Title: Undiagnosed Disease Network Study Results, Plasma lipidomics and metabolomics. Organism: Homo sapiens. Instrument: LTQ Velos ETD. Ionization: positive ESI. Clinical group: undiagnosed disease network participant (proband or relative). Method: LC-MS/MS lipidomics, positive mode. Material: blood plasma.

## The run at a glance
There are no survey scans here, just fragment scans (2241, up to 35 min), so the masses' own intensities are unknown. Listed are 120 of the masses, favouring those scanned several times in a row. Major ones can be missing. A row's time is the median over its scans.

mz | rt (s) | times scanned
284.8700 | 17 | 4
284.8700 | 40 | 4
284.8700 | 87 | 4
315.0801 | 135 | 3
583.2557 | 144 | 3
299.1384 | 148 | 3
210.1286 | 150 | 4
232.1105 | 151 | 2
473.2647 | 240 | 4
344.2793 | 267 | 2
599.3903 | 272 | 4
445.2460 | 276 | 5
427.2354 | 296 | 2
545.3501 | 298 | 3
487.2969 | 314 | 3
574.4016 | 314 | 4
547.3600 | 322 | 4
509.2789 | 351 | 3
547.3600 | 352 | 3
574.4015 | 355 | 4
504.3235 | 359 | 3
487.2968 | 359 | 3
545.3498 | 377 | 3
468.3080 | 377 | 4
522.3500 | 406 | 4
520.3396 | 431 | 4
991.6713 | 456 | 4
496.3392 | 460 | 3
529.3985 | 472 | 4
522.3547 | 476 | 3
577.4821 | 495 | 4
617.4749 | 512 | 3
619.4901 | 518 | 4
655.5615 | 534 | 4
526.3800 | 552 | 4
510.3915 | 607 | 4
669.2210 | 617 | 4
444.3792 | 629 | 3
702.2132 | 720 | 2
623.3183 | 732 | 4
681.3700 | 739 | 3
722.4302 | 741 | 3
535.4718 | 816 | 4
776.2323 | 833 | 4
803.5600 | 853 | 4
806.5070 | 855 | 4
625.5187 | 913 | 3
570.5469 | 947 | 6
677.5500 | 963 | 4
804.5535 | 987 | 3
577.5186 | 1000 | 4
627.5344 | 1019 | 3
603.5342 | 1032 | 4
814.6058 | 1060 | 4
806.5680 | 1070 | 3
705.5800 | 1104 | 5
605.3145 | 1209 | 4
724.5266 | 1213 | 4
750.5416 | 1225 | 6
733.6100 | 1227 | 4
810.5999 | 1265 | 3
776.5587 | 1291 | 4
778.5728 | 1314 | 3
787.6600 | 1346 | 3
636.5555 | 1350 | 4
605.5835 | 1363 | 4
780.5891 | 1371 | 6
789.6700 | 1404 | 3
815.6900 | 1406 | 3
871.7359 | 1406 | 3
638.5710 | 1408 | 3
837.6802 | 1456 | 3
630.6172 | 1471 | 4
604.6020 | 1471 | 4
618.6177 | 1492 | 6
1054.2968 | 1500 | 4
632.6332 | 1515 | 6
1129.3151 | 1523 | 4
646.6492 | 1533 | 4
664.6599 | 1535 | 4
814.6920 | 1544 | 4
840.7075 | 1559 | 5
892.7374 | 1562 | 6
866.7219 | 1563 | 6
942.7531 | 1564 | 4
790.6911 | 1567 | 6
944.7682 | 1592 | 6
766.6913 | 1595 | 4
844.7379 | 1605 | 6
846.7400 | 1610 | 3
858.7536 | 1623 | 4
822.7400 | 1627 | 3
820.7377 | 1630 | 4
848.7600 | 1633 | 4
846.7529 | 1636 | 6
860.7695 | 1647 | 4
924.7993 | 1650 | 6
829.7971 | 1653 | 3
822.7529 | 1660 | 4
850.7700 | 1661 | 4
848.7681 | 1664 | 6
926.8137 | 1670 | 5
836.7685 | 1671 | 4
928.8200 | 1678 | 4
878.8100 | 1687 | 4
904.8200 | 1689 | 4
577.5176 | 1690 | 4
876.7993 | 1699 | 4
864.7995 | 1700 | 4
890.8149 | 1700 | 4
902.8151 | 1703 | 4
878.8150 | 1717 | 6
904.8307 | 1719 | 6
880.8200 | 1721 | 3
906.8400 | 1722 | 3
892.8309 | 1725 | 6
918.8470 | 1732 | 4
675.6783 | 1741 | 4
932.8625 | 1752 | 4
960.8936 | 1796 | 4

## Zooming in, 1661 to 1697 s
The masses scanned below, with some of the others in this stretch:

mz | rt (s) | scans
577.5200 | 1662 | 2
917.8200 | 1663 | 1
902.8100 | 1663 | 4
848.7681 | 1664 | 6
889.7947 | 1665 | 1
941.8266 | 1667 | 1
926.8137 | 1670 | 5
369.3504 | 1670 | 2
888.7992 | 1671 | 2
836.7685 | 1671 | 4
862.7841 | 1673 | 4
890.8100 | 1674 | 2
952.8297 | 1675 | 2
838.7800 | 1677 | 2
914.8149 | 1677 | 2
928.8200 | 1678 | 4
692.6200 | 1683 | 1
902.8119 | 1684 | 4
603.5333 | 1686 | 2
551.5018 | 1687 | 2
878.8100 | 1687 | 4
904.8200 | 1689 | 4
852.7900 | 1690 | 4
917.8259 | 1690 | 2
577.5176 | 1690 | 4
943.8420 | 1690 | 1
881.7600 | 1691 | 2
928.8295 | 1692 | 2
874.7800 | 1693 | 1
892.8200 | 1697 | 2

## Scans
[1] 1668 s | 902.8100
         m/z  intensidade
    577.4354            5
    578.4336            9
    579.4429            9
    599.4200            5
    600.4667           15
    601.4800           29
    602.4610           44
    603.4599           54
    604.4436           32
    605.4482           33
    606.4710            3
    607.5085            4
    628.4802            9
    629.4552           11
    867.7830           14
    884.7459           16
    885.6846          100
Ion formula probably C57H106NO6+. The selected precursor is its M+2 isotope peak.

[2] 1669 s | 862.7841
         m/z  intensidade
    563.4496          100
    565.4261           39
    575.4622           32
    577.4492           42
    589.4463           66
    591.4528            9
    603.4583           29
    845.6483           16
Composition C54H104NO6+; not identified further. This scan alone may not settle the call. Much of the strong signal is not assigned to this ion.

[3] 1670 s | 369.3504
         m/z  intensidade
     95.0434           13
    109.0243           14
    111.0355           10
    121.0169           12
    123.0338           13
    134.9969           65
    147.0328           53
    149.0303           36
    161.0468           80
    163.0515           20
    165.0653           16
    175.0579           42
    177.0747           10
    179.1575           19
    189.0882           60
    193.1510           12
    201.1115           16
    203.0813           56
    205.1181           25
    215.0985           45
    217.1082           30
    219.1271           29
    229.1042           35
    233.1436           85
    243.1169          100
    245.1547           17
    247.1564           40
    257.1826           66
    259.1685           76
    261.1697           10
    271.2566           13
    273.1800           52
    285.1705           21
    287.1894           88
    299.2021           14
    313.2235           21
Composition C27H45+; not identified further. This scan alone may not settle the call. Much of the strong signal is not assigned to this ion.

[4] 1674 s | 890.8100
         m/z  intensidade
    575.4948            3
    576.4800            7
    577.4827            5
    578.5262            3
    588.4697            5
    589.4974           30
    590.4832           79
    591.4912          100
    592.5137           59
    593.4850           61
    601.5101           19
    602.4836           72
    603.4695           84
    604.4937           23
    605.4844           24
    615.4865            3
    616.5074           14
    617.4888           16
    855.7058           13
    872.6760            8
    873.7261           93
Ion formula probably C56H106NO6+. The selected precursor is its M+2 isotope peak.

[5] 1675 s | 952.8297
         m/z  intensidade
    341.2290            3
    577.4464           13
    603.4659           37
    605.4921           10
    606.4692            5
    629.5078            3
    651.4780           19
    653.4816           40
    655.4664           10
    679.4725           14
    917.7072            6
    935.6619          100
Ion formula probably C61H110NO6+. Much of the strong signal is not assigned to this ion.

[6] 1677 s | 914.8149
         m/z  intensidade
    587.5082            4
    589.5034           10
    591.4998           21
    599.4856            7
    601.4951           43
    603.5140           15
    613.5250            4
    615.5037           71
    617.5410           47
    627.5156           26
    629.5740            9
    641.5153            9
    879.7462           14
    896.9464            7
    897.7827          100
Ion formula probably C58H108NO6+.

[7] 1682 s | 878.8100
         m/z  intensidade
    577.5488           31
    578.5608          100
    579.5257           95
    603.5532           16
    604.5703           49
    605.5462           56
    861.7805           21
Ion formula probably C55H106NO6+. The selected precursor is its M+2 isotope peak.

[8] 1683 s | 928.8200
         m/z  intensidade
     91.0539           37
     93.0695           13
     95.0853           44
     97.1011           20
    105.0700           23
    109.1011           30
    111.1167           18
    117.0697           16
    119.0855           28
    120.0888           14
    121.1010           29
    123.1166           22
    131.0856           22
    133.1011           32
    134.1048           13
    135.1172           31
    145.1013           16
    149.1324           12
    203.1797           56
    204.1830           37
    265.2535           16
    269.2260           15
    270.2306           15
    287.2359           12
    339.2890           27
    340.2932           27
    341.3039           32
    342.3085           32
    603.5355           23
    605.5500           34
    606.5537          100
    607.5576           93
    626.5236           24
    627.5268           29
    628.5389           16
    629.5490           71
Ion formula probably C59H108NO6+. (p = 0.89) Likely class: Glycerolipids. The selected precursor is its M+2 isotope peak.

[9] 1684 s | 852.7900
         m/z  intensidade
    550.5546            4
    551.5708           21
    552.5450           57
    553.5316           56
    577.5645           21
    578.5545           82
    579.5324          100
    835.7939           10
Ion formula probably C53H104NO6+. The selected precursor is its M+2 isotope peak.

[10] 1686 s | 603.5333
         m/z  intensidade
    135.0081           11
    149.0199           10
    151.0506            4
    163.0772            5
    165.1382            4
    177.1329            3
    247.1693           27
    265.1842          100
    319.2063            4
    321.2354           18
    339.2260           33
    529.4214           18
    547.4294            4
Ion formula probably C39H71O4+. This scan alone may not settle the call. Much of the strong signal is not assigned to this ion.

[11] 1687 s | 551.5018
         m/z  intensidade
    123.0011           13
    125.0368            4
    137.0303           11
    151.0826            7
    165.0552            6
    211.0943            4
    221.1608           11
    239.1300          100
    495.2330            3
Composition C35H67O4+; not identified further. This scan alone may not settle the call.

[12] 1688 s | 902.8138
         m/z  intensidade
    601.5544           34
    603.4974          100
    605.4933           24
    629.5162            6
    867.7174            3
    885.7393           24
C57H108NO6+; most likely C57H104O6 as [M+NH4]+. No structure assigned. (p = 0.90). Likely class: Glycerolipids. This scan alone may not settle the call.
Peaks:
  m/z 601.5544 C40H73O3+
  m/z 603.4974 C38H67O5+

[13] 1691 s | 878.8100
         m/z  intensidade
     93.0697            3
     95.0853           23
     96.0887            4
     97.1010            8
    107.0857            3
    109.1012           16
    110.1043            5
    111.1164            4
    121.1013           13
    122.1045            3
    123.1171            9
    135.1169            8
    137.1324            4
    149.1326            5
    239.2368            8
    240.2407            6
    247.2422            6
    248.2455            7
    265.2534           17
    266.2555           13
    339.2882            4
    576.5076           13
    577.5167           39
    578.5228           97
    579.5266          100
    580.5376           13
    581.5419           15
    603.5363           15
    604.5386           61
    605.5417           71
Ion formula probably C55H106NO6+. The selected precursor is its M+2 isotope peak.

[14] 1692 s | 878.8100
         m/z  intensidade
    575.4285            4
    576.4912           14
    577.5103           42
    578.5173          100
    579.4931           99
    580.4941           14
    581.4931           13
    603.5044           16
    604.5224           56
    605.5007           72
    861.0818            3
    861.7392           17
Ion formula probably C55H106NO6+. The selected precursor is its M+2 isotope peak.

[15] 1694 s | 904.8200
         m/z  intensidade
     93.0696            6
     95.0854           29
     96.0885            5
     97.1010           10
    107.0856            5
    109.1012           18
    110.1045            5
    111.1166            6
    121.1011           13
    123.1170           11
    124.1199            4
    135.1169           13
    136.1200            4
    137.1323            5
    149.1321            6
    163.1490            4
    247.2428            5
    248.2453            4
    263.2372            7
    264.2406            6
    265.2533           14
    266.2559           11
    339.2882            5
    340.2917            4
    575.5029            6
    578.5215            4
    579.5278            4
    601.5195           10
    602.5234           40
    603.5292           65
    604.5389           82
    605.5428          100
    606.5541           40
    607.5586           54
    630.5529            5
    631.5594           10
Composition C57H108NO6+; not identified further. The selected precursor is its M+2 isotope peak.

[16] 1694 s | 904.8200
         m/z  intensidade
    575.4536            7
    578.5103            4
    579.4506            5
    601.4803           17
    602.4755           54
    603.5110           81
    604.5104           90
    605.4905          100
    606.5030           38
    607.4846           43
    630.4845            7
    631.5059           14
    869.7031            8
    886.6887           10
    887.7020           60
Ion formula probably C57H108NO6+. The selected precursor is its M+2 isotope peak.

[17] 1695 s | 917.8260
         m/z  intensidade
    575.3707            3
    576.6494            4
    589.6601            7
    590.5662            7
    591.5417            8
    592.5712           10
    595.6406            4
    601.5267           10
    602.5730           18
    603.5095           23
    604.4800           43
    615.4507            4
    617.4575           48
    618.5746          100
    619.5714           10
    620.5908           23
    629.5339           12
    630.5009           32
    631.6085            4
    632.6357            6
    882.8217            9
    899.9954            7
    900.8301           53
Ion formula probably C57H109N2O6+. This ion alone may not settle the call.

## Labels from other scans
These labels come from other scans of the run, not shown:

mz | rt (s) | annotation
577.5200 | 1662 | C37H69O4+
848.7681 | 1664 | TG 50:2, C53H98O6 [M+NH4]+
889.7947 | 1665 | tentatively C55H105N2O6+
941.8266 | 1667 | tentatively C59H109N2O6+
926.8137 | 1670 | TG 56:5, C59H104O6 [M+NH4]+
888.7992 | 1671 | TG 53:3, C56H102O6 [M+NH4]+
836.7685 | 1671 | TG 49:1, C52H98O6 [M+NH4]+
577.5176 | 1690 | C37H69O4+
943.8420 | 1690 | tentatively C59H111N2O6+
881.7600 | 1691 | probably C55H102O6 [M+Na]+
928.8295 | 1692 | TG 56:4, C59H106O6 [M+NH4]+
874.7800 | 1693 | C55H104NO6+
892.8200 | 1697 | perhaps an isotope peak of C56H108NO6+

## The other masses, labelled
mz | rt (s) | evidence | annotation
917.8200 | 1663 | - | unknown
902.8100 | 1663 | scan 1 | perhaps an isotope peak of C57H106NO6+
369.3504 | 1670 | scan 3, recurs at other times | probably C27H45+ (the spectrum may be mixed) (perhaps background, or a peak's tail)
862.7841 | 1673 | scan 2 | probably C54H104NO6+ (the spectrum may be mixed)
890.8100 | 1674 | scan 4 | perhaps an isotope peak of C56H106NO6+
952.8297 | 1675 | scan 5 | tentatively C61H110NO6+ (the spectrum may be mixed)
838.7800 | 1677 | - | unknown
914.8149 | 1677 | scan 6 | tentatively C58H108NO6+
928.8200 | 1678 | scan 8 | perhaps an isotope peak of C59H108NO6+
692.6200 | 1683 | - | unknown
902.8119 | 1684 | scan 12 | probably C57H104O6 [M+NH4]+
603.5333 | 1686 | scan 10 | tentatively C39H71O4+ (the spectrum may be mixed)
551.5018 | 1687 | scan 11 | probably C35H67O4+
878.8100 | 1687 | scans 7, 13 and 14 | perhaps an isotope peak of C55H106NO6+
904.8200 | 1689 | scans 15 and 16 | perhaps an isotope peak of C57H108NO6+
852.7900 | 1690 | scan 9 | perhaps an isotope peak of C53H104NO6+
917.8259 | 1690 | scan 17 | tentatively C57H109N2O6+